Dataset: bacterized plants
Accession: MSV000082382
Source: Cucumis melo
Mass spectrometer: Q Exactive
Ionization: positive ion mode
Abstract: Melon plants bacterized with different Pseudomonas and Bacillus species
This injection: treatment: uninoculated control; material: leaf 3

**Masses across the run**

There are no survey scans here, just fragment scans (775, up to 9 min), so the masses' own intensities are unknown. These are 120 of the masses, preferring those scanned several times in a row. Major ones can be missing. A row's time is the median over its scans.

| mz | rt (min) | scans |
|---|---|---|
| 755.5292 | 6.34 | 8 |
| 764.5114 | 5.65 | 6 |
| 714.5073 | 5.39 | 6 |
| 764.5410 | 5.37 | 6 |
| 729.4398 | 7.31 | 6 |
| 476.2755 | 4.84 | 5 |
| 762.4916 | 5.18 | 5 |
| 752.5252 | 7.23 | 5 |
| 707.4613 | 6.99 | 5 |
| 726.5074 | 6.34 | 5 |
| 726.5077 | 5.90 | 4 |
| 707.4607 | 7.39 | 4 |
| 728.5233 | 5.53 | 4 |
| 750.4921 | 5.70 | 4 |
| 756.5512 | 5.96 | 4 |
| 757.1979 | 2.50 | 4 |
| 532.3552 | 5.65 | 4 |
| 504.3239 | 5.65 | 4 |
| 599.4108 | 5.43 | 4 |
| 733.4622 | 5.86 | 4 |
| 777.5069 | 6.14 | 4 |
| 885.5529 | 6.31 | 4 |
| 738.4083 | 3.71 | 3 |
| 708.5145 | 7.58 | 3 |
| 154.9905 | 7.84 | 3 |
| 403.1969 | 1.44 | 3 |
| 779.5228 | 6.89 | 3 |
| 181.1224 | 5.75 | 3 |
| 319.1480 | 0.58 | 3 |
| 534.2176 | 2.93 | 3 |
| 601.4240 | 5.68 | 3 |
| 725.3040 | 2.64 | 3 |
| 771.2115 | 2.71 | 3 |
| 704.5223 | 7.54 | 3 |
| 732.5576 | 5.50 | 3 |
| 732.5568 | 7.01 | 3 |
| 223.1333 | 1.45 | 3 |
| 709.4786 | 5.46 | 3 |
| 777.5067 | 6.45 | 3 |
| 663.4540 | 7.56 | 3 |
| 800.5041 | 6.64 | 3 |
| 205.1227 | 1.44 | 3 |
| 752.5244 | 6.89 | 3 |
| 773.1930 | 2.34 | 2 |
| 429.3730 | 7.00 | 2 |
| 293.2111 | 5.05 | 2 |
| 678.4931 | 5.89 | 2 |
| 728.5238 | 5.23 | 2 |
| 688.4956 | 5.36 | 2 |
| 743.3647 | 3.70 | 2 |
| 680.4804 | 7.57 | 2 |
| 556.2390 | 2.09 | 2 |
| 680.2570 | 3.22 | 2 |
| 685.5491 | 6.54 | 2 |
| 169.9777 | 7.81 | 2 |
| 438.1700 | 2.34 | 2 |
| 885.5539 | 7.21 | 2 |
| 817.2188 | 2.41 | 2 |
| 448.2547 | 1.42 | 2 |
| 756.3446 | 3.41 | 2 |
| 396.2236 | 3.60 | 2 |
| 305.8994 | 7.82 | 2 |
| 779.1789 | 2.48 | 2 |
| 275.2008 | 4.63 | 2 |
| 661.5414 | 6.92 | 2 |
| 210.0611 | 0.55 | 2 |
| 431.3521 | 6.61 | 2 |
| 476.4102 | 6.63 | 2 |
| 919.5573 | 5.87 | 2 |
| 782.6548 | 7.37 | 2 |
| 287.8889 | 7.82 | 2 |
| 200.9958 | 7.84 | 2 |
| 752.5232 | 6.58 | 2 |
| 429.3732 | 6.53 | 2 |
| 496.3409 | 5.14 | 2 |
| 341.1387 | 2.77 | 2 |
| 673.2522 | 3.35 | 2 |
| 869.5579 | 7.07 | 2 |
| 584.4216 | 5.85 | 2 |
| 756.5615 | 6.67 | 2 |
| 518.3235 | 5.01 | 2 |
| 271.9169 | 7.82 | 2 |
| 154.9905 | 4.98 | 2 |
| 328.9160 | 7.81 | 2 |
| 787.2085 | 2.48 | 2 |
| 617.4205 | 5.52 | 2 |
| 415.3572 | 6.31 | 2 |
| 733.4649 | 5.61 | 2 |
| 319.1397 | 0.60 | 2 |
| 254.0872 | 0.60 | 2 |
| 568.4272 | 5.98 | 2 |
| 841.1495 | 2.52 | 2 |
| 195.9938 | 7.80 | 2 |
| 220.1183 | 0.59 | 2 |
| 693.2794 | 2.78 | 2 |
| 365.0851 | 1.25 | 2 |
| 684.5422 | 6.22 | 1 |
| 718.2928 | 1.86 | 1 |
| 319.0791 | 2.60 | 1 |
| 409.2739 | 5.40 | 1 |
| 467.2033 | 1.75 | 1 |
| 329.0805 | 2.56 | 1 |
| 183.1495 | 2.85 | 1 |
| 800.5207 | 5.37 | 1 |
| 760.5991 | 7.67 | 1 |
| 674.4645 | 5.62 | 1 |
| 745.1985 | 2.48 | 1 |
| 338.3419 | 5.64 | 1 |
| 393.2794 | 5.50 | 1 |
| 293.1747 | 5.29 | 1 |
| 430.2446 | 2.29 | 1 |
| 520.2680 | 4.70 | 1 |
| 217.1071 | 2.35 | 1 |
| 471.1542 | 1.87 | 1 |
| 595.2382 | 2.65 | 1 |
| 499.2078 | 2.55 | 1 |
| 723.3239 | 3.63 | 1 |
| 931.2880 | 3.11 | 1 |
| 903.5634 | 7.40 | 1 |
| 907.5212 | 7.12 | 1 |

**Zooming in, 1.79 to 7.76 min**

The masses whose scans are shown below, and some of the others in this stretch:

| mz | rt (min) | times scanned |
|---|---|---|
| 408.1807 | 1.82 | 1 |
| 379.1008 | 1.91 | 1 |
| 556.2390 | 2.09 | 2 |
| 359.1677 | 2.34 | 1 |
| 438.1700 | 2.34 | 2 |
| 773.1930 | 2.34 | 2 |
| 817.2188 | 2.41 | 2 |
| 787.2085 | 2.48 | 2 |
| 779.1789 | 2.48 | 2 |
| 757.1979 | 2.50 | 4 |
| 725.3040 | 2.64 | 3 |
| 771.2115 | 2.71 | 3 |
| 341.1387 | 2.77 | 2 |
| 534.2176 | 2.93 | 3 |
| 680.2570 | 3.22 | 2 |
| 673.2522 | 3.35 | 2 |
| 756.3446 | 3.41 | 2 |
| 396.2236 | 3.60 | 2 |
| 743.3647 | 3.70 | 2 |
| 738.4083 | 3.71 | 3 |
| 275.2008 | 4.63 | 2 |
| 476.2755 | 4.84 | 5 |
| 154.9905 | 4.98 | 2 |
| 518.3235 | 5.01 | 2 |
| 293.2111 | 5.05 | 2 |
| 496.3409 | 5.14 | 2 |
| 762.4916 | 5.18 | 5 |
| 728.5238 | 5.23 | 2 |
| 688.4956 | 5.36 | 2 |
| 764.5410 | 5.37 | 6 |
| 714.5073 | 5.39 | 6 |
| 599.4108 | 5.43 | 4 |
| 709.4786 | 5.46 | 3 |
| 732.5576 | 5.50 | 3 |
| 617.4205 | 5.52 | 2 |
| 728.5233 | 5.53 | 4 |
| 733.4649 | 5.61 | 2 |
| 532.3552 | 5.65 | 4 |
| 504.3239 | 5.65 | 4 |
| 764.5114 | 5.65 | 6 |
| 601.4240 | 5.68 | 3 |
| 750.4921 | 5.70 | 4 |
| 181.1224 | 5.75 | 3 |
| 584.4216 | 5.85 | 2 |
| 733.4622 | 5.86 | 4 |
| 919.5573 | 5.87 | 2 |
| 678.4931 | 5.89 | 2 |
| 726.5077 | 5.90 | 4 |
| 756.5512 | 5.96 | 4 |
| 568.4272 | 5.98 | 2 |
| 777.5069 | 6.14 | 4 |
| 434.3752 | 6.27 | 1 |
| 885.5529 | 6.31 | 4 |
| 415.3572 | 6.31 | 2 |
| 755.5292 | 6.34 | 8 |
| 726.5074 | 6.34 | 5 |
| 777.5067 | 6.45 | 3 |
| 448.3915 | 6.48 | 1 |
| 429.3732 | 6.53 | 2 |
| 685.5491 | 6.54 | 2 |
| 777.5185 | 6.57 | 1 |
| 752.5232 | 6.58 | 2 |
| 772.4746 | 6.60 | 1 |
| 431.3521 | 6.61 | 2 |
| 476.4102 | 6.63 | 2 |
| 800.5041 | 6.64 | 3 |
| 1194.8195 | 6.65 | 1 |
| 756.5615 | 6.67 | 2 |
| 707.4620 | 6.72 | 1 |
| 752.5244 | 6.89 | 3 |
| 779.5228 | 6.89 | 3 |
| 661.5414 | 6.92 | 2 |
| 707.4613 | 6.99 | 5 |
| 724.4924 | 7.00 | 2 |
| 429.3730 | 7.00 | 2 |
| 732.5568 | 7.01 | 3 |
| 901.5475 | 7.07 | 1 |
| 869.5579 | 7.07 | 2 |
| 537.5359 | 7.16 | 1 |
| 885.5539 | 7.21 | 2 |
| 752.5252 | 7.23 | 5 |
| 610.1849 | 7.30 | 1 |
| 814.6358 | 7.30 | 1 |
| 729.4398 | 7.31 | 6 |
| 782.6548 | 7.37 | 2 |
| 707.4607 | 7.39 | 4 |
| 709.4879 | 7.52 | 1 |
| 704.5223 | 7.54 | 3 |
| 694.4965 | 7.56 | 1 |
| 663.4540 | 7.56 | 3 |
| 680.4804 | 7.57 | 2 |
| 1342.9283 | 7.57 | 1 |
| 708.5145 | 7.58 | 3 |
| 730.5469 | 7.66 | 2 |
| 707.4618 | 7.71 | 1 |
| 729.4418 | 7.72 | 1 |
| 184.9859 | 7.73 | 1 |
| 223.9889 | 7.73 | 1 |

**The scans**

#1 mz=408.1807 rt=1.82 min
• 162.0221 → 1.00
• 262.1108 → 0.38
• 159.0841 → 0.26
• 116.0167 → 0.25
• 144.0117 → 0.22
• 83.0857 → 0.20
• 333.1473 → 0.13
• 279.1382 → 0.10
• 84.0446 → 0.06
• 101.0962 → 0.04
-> Likely formula C16H29N3O7S ([M+H]+, ion C16H30N3O7S+).
Peak assignments:
- 333.1473 C14H25N2O5S+ (C2H5NO2 lost)
- 279.1382 C11H23N2O4S+
- 262.1108 C11H20NO4S+
- 162.0221 C5H8NO3S+
- 159.0841 C8H15OS+
- 144.0117 C5H6NO2S+
- 116.0167 C4H6NOS+
- 84.0446 C4H6NO+
- 83.0857 C6H11+

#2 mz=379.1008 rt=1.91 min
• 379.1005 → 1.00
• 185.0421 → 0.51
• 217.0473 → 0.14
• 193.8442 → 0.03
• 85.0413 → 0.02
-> Likely formula C16H20O9 ([M+Na]+, ion C16H20NaO9+).
Possible structures for C16H20O9 [M+Na]+ (probability):
- 0.12 COc1cc(C=CC(=O)O)ccc1OC1OC(CO)C(O)C(O)C1O
- 0.10 Feruloyl Hexoside, COc1cc(C=CC(=O)OC2OC(CO)C(O)C(O)C2O)ccc1O
- 0.04 COc1ccc(C=CC(=O)O)cc1OC1OC(CO)C(O)C(O)C1O
- 0.74 something else
Peak assignments:
- 379.1005 C16H20NaO9+ precursor
- 217.0473 C10H10NaO4+
- 185.0421 C6H10NaO5+

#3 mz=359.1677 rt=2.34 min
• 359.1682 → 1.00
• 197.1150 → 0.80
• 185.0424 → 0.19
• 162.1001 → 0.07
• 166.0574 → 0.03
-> Likely formula C15H28O8 ([M+Na]+, ion C15H28NaO8+).
Peak assignments:
- 359.1682 C15H28NaO8+ precursor
- 197.1150 C9H18NaO3+
- 185.0424 C6H10NaO5+

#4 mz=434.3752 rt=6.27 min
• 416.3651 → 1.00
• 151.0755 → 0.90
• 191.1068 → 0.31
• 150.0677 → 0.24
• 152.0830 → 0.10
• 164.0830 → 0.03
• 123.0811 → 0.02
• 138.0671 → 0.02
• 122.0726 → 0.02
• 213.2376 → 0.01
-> Neutral losses: H2O to 416.3651. Formula candidates: C26H48N3O2+, score 0.90. Top candidate: [M+H]+ of C26H47N3O2. If C26H48N3O2+: fragment formulas: 416.3651 C26H46N3O+, 191.1068 C12H15O2+, 151.0755 C9H11O2+. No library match.

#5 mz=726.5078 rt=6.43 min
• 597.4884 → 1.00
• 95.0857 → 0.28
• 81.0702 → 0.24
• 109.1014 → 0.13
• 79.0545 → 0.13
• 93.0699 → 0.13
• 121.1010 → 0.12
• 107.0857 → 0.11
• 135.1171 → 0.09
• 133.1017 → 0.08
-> Tentatively CCC=CCC=CCC=CCCCCCCCC(=O)OC(COC(=O)CCCCCCCC=CCC=CCCCCC)COP(=O)(O)OC or a related isomer (C40H69O8P, [M+NH4]+).
Peak assignments:
- 135.1171 C10H15+
- 133.1017 C10H13+
- 121.1010 C9H13+
- 109.1014 C8H13+
- 107.0857 C8H11+
- 95.0857 C7H11+
- 93.0699 C7H9+
- 81.0702 C6H9+
- 79.0545 C6H7+

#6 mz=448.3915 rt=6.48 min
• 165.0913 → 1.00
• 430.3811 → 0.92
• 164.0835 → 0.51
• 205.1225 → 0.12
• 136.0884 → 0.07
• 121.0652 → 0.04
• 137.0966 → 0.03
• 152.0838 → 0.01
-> Neutral losses: H2O to 430.3811. Formula candidates: C27H50N3O2+, score 0.61. Top candidate: [M+H]+ of C27H49N3O2. If C27H50N3O2+: peaks explained: 430.3811 C27H48N3O+, 205.1225 C13H17O2+, 165.0913 C10H13O2+. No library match.

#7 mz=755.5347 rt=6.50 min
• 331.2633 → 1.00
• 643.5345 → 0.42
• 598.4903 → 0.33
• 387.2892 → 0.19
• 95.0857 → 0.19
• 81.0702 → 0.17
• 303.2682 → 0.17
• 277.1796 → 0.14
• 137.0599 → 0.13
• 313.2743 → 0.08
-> Formula candidates: C41H76N2O8P+, score 0.55. Top candidate: [M+H]+ of C41H75N2O8P. If C41H76N2O8P+: fragment formulas: 387.2892 C25H39O3+, 331.2633 C22H35O2+, 313.2743 C19H37O3+, 303.2682 C21H35O+, 277.1796 C17H25O3+, 137.0599 C8H9O2+, 95.0857 C7H11+, 81.0702 C6H9+. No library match.

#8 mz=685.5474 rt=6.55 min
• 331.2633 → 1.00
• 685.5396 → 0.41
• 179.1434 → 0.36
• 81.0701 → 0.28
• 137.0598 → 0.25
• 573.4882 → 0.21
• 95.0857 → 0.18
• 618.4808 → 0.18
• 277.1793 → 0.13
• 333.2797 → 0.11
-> Fragments with one fitting formula: 95.0857 C7H11+, 81.0701 C6H9+. No confident formula. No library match.

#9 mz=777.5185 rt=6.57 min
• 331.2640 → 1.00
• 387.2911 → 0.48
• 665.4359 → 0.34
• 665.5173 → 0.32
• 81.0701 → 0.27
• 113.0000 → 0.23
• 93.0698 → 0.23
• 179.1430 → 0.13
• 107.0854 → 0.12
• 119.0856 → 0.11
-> Fragments with one fitting formula: 119.0856 C9H11+, 107.0854 C8H11+, 93.0698 C7H9+, 81.0701 C6H9+. No confident formula. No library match.

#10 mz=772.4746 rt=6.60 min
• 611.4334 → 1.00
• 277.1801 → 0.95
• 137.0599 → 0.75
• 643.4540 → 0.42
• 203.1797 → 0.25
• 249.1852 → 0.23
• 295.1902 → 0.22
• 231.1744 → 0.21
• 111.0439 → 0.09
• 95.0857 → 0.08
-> Fragments with one fitting formula: 111.0439 C6H7O2+, 95.0857 C7H11+. No confident formula. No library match.

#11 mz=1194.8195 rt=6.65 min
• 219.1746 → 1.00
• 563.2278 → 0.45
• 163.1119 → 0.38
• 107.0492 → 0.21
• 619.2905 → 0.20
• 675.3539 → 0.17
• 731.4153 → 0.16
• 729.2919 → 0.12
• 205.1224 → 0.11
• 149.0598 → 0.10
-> Likely Antioxidant 1010, CC(C)(C)c1cc(CCC(=O)OCC(COC(=O)CCc2cc(C(C)(C)C)c(O)c(C(C)(C)C)c2)(COC(=O)CCc2cc(C(C)(C)C)c(O)c(C(C)(C)C)c2)COC(=O)CCc2cc(C(C)(C)C)c(O)c(C(C)(C)C)c2)cc(C(C)(C)C)c1O (C73H108O12, [M+NH4]+).
Possible structures for C73H108O12 [M+NH4]+ (probability):
- 0.85 Antioxidant 1010, CC(C)(C)c1cc(CCC(=O)OCC(COC(=O)CCc2cc(C(C)(C)C)c(O)c(C(C)(C)C)c2)(COC(=O)CCc2cc(C(C)(C)C)c(O)c(C(C)(C)C)c2)COC(=O)CCc2cc(C(C)(C)C)c(O)c(C(C)(C)C)c2)cc(C(C)(C)C)c1O
- 0.15 something else
Peak assignments:
- 731.4153 C44H59O9+
- 729.2919 C41H45O12+
- 675.3539 C40H51O9+
- 219.1746 C15H23O+ (piece *Cc1cc(C(C)(C)C)c(O)c(C(C)(C)C)c1)
- 205.1224 C13H17O2+
- 163.1119 C11H15O+
- 149.0598 C9H9O2+
- 107.0492 C7H7O+ hydroxybenzyl

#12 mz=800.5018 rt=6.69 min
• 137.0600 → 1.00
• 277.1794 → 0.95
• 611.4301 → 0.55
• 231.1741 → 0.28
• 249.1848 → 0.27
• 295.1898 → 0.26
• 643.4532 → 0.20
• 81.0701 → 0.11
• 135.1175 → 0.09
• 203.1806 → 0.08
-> Fragments with one fitting formula: 135.1175 C10H15+, 81.0701 C6H9+. No confident formula. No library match.

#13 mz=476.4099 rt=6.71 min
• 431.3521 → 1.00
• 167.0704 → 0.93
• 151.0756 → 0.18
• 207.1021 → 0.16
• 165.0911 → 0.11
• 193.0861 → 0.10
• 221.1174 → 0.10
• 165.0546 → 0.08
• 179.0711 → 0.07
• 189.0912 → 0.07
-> Ion formula probably C30H54NO3+. The call may need more than this one scan.
Peak assignments:
- 431.3521 C28H47O3+ (C2H7N lost)
- 221.1174 C13H17O3+
- 207.1021 C12H15O3+
- 193.0861 C11H13O3+
- 189.0912 C12H13O2+
- 179.0711 C10H11O3+
- 167.0704 C9H11O3+
- 165.0911 C10H13O2+
- 165.0546 C9H9O3+
- 151.0756 C9H11O2+

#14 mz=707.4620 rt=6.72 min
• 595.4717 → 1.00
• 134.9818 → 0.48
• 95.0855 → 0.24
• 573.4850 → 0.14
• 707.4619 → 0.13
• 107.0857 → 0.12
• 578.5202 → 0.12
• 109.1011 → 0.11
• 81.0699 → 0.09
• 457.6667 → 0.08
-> Likely formula C38H69O8P ([M+Na]+, ion C38H69NaO8P+).

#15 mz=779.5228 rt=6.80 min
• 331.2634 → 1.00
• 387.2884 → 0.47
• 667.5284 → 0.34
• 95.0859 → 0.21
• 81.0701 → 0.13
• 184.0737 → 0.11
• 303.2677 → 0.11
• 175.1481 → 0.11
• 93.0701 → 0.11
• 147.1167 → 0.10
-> Fragments with one fitting formula: 147.1167 C11H15+, 95.0859 C7H11+, 93.0701 C7H9+, 81.0701 C6H9+. No confident formula. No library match.

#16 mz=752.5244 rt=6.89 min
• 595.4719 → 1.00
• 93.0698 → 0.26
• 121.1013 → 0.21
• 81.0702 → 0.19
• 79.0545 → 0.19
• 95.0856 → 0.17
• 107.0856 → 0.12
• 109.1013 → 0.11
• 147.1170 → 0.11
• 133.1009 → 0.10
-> Tentatively CCC=CCC=CCC=CCC=CCCCCC(=O)OC(COC(=O)CCCCCCCC=CCC=CCCCCCC)COP(=O)(O)OCC or a related isomer (C42H71O8P, [M+NH4]+).
Peak assignments:
- 147.1170 C11H15+
- 133.1009 C10H13+
- 121.1013 C9H13+
- 109.1013 C8H13+
- 107.0856 C8H11+
- 95.0856 C7H11+
- 93.0698 C7H9+
- 81.0702 C6H9+
- 79.0545 C6H7+

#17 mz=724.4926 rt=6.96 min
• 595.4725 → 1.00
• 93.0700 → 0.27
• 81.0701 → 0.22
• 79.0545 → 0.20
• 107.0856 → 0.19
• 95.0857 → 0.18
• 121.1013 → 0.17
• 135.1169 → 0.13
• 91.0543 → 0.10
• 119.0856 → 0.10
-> Ion formula probably C40H71NO8P+.
Peak assignments:
- 135.1169 C10H15+
- 121.1013 C9H13+
- 119.0856 C9H11+
- 107.0856 C8H11+
- 95.0857 C7H11+
- 93.0700 C7H9+
- 91.0543 C7H7+
- 81.0701 C6H9+
- 79.0545 C6H7+

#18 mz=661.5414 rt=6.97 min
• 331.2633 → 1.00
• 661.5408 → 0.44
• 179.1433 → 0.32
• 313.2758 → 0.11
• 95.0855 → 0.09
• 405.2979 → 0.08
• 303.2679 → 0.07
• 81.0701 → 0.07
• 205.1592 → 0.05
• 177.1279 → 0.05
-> Formula candidates: C41H73O6+, score 0.87. Top candidate: [M+H]+ of C41H72O6. If C41H73O6+: assigned ions: 331.2633 C22H35O2+, 303.2679 C21H35O+, 205.1592 C14H21O+, 179.1433 C12H19O+, 177.1279 C12H17O+, 95.0855 C7H11+, 81.0701 C6H9+. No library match.

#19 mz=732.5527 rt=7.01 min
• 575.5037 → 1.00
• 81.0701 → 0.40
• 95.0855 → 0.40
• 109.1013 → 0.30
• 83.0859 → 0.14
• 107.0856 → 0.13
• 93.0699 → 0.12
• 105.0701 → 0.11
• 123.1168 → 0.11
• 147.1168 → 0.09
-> Likely formula C40H75O8P ([M+NH4]+, ion C40H79NO8P+). A better scan would help confirm this.
Possible structures for C40H75O8P [M+NH4]+ (probability):
- 0.28 CCCCCC=CCC=CCCCCCCCC(=O)OC(COC(=O)CCCCCCCCCCCCCCC)COP(=O)(O)OCCC
- 0.12 CCCCCC=CCC=CCCCCCCCCCC(=O)OC(COC(=O)CCCCCCCCCCCCCCC)COP(=O)(O)OC
- 0.09 CCCCCCCCC=CCCCCCCCC(=O)OCC(COP(=O)(O)OC)OC(=O)CCCCCCCC=CCCCCCCCC
- 0.51 something else
Peak assignments:
- 575.5037 C37H67O4+
- 147.1168 C11H15+
- 123.1168 C9H15+
- 109.1013 C8H13+
- 107.0856 C8H11+
- 105.0701 C8H9+
- 95.0855 C7H11+
- 93.0699 C7H9+
- 83.0859 C6H11+
- 81.0701 C6H9+

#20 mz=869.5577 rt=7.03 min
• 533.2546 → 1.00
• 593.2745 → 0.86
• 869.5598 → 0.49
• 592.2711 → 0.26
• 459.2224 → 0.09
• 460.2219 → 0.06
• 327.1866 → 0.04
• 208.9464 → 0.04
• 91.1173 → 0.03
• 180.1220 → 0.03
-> Ion formula probably C55H73N4O5+.
Possible structures for C55H72N4O5 [M+H]+ (probability):
- 0.13 C=Cc1c(C)c2cc3nc(c4c5[nH]c(cc6nc(cc1[nH]2)C(C)=C6CC)c(C)c5C(=O)C4C(=O)OC)C(CCC(=O)OCC=C(C)CCC=C(C)CCCC(C)CCCC(C)C)C3C (in silico)
- 0.87 something else
Peak assignments:
- 869.5598 C55H73N4O5+ precursor
- 593.2745 C35H37N4O5+
- 533.2546 C33H33N4O3+
- 460.2219 C27H30N3O4+
- 327.1866 C23H23N2+

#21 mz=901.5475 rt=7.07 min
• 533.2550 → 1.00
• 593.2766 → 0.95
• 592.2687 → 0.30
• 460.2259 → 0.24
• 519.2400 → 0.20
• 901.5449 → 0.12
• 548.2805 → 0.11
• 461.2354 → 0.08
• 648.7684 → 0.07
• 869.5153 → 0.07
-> Likely formula C55H72N4O7 ([M+H]+, ion C55H73N4O7+). Likely class: Tetrapyrroles and derivatives.
Peak assignments:
- 901.5449 C55H73N4O7+ precursor
- 593.2766 C35H37N4O5+
- 592.2687 C37H38NO6+
- 548.2805 C36H38NO4+

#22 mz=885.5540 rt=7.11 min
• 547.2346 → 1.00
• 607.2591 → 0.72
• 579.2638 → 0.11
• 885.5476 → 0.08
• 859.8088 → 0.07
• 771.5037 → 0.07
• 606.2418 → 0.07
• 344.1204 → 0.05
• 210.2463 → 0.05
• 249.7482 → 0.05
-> Ion formula probably C55H73N4O6+. The call may need more than this one scan.
Possible structures for C55H72N4O6 [M+H]+ (probability):
- 0.31 Pheophytin-b, C=Cc1c(C)c2cc3nc(c4c5[nH]c(cc6nc(cc1[nH]2)C(C=O)=C6CC)c(C)c5C(=O)C4C(=O)OC)C(CCC(=O)OCC=C(C)CCCC(C)CCCC(C)CCCC(C)C)C3C
- 0.69 something else
Peak assignments:
- 885.5476 C55H73N4O6+ precursor
- 771.5037 C46H67N4O6+
- 579.2638 C36H37NO6+•
- 547.2346 C33H31N4O4+

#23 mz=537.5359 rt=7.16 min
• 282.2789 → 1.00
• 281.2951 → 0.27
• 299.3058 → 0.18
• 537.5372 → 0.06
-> Likely N-[2-(hexadecanoylamino)ethyl]hexadecanamide, CCCCCCCCCCCCCCCC(=O)NCCNC(=O)CCCCCCCCCCCCCCC or a close isomer (C34H68N2O2, [M+H]+).
Peak assignments:
- 537.5372 C34H69N2O2+ precursor
- 299.3058 C18H39N2O+
- 282.2789 C18H36NO+
- 281.2951 C18H37N2+

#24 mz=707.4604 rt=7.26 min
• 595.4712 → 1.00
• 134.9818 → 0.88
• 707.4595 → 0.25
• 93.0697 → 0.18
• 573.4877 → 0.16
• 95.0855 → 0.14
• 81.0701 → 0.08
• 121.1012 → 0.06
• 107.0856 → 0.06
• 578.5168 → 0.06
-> Likely formula C38H69O8P ([M+Na]+, ion C38H69NaO8P+). Likely class: Glycerophospholipids.
Peak assignments:
- 707.4595 C38H69NaO8P+ precursor
- 134.9818 CH5NaO4P+
- 121.1012 C9H13+
- 107.0856 C8H11+
- 95.0855 C7H11+
- 93.0697 C7H9+
- 81.0701 C6H9+

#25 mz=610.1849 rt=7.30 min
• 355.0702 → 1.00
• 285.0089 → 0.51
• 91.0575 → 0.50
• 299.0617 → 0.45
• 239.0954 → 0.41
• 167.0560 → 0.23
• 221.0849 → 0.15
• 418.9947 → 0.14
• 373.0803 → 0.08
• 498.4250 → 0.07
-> Likely siloxane background ion.

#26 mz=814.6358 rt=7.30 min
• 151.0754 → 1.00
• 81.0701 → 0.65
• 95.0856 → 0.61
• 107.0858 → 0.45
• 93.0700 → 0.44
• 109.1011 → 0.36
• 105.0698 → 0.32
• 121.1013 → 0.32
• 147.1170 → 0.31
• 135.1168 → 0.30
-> Fragments with one fitting formula: 147.1170 C11H15+, 135.1168 C10H15+, 121.1013 C9H13+, 109.1011 C8H13+, 107.0858 C8H11+, 105.0698 C8H9+, 95.0856 C7H11+, 93.0700 C7H9+, 81.0701 C6H9+. No confident formula. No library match.

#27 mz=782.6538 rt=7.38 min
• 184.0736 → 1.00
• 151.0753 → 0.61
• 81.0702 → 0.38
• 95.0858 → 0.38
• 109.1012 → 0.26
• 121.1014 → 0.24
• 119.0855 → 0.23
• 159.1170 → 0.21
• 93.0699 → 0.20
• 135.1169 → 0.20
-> Fragments with one fitting formula: 159.1170 C12H15+, 135.1169 C10H15+, 121.1014 C9H13+, 119.0855 C9H11+, 109.1012 C8H13+, 95.0858 C7H11+, 93.0699 C7H9+, 81.0702 C6H9+. No confident formula. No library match.

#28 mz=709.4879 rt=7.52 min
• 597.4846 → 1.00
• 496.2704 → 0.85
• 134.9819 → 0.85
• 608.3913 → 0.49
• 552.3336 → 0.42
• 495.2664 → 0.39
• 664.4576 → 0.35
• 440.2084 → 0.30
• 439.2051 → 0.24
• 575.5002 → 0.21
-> No confident formula. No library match.

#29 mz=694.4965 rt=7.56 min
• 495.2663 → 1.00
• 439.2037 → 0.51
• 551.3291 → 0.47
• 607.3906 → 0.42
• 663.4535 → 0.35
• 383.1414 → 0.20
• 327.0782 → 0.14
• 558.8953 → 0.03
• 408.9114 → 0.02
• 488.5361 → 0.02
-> Neutral losses: CH5N to 663.4535. Formula candidates: C43H69NO4P+, score 0.19. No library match.

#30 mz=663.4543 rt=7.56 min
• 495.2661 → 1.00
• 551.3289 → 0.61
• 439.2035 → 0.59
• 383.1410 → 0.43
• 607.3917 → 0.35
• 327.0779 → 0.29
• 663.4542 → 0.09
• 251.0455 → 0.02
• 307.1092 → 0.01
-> Neutral formula C42H63O4P ([M+H]+); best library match Tris(2,4-di-tert-butylphenyl)phosphate, SMILES CC(C)(C)c1ccc(OP(=O)(Oc2ccc(C(C)(C)C)cc2C(C)(C)C)Oc2ccc(C(C)(C)C)cc2C(C)(C)C)c(C(C)(C)C)c1.
Peak assignments:
- 663.4542 C42H64O4P+ precursor
- 607.3917 C38H56O4P+ (C4H8 lost)
- 551.3289 C34H48O4P+
- 495.2661 C30H40O4P+
- 439.2035 C26H32O4P+
- 383.1410 C22H24O4P+

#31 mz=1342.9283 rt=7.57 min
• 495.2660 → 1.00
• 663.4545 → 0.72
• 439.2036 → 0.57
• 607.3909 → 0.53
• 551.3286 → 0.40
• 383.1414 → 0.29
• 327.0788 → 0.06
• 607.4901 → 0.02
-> Comes out with scan 30, and the two masses fit one molecule, C42H63O4P, as [M+H]+ there and [2M+NH4]+ here. Tentatively Tris(2,4-di-tert-butylphenyl)phosphate, CC(C)(C)c1ccc(OP(=O)(Oc2ccc(C(C)(C)C)cc2C(C)(C)C)Oc2ccc(C(C)(C)C)cc2C(C)(C)C)c(C(C)(C)C)c1 (C42H63O4P, [2M+NH4]+). Another ion of the same compound would help confirm this.
Peak assignments:
- 439.2036 C26H32O4P+
- 383.1414 C22H24O4P+
- 327.0788 C18H16O4P+

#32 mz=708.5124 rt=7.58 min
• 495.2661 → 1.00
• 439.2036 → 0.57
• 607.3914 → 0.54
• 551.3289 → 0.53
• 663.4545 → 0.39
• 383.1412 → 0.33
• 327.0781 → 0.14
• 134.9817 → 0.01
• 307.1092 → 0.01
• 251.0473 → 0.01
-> Neutral losses: C2H7N to 663.4545. Formula candidates: C44H71NO4P+, score 0.15. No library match.

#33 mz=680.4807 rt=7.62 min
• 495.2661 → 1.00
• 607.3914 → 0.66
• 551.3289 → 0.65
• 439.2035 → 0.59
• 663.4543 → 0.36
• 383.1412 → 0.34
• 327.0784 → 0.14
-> Appears at about the same time as scan 30, and together they fit one molecule, C42H63O4P, as [M+H]+ there and [M+NH4]+ here. Likely Tris(2,4-di-tert-butylphenyl)phosphate, CC(C)(C)c1ccc(OP(=O)(Oc2ccc(C(C)(C)C)cc2C(C)(C)C)Oc2ccc(C(C)(C)C)cc2C(C)(C)C)c(C(C)(C)C)c1 (C42H63O4P, [M+NH4]+).
Possible structures for C42H63O4P [M+NH4]+ (probability):
- 0.84 Tris(2,4-di-tert-butylphenyl)phosphate, CC(C)(C)c1ccc(OP(=O)(Oc2ccc(C(C)(C)C)cc2C(C)(C)C)Oc2ccc(C(C)(C)C)cc2C(C)(C)C)c(C(C)(C)C)c1
- 0.16 something else
Peak assignments:
- 663.4543 C42H64O4P+ (NH3 lost)
- 607.3914 C38H56O4P+ (C4H11N lost)
- 551.3289 C34H48O4P+
- 495.2661 C30H40O4P+
- 439.2035 C26H32O4P+
- 383.1412 C22H24O4P+
- 327.0784 C18H16O4P+

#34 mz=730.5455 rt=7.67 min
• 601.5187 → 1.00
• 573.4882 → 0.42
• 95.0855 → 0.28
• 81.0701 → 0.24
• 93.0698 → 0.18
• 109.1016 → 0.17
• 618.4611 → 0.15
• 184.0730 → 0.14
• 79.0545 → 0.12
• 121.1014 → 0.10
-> Fragments with one fitting formula: 121.1014 C9H13+, 109.1016 C8H13+, 95.0855 C7H11+, 93.0698 C7H9+, 81.0701 C6H9+, 79.0545 C6H7+. No confident formula. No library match.

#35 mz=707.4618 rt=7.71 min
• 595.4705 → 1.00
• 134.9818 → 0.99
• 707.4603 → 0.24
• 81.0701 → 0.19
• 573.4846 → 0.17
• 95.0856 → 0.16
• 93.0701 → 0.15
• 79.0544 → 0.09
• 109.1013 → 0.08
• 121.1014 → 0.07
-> Likely formula C38H69O8P ([M+Na]+, ion C38H69NaO8P+).
Peak assignments:
- 707.4603 C38H69NaO8P+ precursor
- 573.4846 C35H66NaO4+
- 134.9818 CH5NaO4P+
- 121.1014 C9H13+
- 109.1013 C8H13+
- 95.0856 C7H11+
- 93.0701 C7H9+
- 81.0701 C6H9+
- 79.0544 C6H7+

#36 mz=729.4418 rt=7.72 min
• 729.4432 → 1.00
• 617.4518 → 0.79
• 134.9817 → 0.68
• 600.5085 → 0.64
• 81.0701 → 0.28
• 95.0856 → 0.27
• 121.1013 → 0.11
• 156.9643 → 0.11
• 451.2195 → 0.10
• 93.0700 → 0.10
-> Appears at about the same time as scan 35, and the two masses fit one molecule, C38H69O8P, as [M+Na]+ there and [M+2Na-H]+ here. From this scan alone: Fragments with one fitting formula: 121.1013 C9H13+, 95.0856 C7H11+, 93.0700 C7H9+, 81.0701 C6H9+. No confident formula. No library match.

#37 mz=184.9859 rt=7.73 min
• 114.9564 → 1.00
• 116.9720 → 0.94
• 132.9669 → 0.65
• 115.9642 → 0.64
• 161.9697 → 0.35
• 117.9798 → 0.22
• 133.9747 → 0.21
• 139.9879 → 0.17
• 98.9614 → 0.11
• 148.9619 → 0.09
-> Likely inorganic or metal-containing ion.

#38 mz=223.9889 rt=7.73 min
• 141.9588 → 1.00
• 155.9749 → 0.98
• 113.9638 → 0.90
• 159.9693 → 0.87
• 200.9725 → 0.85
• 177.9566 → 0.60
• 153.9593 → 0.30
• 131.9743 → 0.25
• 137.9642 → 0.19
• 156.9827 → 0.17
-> Likely inorganic or metal-containing ion.

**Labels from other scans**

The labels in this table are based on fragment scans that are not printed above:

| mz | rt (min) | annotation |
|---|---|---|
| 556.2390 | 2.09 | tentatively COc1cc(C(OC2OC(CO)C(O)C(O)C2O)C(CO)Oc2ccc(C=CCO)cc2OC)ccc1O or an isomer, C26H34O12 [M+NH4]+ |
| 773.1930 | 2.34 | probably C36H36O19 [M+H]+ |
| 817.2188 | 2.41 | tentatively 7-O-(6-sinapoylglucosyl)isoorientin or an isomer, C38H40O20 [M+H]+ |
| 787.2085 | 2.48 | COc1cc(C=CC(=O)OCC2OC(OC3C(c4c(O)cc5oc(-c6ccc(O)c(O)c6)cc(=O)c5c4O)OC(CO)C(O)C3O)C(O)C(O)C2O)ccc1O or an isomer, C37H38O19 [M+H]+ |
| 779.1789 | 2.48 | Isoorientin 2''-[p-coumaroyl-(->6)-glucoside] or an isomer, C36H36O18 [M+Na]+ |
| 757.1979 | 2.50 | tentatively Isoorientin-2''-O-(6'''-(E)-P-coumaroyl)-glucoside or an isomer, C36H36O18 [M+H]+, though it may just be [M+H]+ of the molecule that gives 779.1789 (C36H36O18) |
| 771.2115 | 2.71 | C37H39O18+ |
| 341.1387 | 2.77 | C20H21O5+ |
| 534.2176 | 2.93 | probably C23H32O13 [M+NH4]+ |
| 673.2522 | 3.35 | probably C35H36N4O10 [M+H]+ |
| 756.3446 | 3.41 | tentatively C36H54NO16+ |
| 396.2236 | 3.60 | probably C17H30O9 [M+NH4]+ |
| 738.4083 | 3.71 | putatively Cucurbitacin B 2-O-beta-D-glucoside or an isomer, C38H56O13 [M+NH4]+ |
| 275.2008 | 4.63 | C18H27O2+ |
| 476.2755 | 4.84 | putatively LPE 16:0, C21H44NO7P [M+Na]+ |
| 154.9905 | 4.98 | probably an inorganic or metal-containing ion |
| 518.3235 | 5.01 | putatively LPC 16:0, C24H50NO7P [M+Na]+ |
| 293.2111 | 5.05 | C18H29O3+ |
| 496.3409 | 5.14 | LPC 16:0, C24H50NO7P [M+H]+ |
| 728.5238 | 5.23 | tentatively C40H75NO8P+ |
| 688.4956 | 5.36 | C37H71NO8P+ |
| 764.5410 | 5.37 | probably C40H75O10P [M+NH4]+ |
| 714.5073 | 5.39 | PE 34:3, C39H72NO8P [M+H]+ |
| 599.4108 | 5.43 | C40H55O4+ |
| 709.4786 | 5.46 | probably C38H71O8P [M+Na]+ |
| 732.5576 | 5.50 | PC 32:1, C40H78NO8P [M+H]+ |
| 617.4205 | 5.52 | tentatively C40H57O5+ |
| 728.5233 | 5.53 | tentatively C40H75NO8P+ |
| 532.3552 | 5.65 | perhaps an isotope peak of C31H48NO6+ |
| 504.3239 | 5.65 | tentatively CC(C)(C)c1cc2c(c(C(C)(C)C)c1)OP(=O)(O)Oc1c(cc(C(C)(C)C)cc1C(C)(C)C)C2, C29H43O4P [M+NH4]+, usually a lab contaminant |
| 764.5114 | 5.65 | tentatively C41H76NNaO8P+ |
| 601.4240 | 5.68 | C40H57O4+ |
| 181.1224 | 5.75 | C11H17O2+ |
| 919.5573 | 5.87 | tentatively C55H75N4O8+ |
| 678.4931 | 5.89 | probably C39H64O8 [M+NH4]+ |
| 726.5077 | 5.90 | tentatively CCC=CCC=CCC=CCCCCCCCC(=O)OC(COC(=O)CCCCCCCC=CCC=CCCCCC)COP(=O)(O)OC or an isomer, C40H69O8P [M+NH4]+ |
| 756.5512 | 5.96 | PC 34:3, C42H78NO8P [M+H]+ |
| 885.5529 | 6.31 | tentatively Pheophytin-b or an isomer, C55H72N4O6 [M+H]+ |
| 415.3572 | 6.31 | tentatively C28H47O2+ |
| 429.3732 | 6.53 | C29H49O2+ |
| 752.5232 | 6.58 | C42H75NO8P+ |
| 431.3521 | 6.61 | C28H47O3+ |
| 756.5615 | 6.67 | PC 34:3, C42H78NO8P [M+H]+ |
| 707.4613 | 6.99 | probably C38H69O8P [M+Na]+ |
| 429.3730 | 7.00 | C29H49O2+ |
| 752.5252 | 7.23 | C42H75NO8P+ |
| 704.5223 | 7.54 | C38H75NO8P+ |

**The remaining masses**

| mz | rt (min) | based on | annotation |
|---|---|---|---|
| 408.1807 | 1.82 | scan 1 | probably C16H29N3O7S [M+H]+ |
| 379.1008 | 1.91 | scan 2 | probably C16H20O9 [M+Na]+ |
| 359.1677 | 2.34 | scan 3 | probably C15H28O8 [M+Na]+ |
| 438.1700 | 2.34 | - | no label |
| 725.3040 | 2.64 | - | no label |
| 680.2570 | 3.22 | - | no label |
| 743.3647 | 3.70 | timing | probably [M+Na]+ of the molecule that gives 738.4083 (putatively Cucurbitacin B 2-O-beta-D-glucoside or an isomer) |
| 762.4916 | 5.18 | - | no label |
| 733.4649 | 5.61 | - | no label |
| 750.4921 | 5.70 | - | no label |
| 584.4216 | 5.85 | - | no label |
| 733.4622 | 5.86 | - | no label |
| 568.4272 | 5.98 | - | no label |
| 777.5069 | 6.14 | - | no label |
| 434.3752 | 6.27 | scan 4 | no label |
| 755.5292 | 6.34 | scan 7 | no label |
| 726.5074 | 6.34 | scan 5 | tentatively CCC=CCC=CCC=CCCCCCCCC(=O)OC(COC(=O)CCCCCCCC=CCC=CCCCCC)COP(=O)(O)OC or an isomer, C40H69O8P [M+NH4]+ |
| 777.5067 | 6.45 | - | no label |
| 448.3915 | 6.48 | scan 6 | no label |
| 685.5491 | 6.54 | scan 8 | no label |
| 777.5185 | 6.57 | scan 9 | no label |
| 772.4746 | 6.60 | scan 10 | no label |
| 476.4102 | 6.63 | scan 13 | tentatively C30H54NO3+ |
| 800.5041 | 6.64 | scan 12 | no label |
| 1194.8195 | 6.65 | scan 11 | likely Antioxidant 1010, C73H108O12 [M+NH4]+, usually a lab contaminant |
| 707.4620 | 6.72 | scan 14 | probably C38H69O8P [M+Na]+ |
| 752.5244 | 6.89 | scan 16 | tentatively CCC=CCC=CCC=CCC=CCCCCC(=O)OC(COC(=O)CCCCCCCC=CCC=CCCCCCC)COP(=O)(O)OCC or an isomer, C42H71O8P [M+NH4]+ |
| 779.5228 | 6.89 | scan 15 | no label |
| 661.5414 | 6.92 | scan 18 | no label |
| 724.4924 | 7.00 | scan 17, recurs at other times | tentatively C40H71NO8P+ (perhaps background, or a peak's tail) |
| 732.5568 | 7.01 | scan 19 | probably C40H75O8P [M+NH4]+ |
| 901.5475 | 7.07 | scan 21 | probably C55H72N4O7 [M+H]+ |
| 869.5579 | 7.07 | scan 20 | tentatively C55H73N4O5+ |
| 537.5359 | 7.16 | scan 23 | likely N-[2-(hexadecanoylamino)ethyl]hexadecanamide or an isomer, C34H68N2O2 [M+H]+, usually a lab contaminant |
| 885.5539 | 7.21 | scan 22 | tentatively C55H73N4O6+ |
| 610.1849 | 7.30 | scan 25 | probably a siloxane background ion |
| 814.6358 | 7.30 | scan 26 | no label |
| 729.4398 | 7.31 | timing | probably [M+2Na-H]+ of the molecule that gives 707.4607 (C38H69O8P) |
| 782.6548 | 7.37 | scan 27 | no label |
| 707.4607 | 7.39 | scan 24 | probably C38H69O8P [M+Na]+ |
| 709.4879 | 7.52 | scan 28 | no label |
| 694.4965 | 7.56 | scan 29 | no label |
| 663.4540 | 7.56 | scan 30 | putatively Tris(2,4-di-tert-butylphenyl)phosphate, C42H63O4P [M+H]+, usually a lab contaminant |
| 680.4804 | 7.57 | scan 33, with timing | probably [M+NH4]+ of the molecule that gives 663.4540 (putatively Tris(2,4-di-tert-butylphenyl)phosphate), usually a lab contaminant |
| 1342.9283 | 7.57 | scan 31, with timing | probably [2M+NH4]+ of the molecule that gives 663.4540 (putatively Tris(2,4-di-tert-butylphenyl)phosphate), usually a lab contaminant |
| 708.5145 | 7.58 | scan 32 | no label |
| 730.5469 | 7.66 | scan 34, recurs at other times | no label (perhaps background, or a peak's tail) |
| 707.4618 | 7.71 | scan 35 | probably C38H69O8P [M+Na]+ |
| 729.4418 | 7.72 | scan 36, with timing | probably [M+2Na-H]+ of the molecule that gives 707.4618 (C38H69O8P) |
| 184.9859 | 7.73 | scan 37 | probably an inorganic or metal-containing ion |
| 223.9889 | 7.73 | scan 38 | probably an inorganic or metal-containing ion |

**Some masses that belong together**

- At 3.71 min, 2 masses probably come from one molecule, putatively Cucurbitacin B 2-O-beta-D-glucoside or an isomer (C38H56O13): 738.4083 [M+NH4]+ and 743.3647 [M+Na]+.
- At 7.39 min, 2 masses probably come from one molecule, C38H69O8P: 707.4607 [M+Na]+ and 729.4398 [M+2Na-H]+.
- At 7.56 min, 3 masses probably come from one molecule, putatively Tris(2,4-di-tert-butylphenyl)phosphate (C42H63O4P), usually a lab contaminant: 663.4540 [M+H]+, 680.4804 [M+NH4]+ and 1342.9283 [2M+NH4]+.
- At 7.71 min, 2 masses probably come from one molecule, C38H69O8P: 707.4618 [M+Na]+ and 729.4418 [M+2Na-H]+.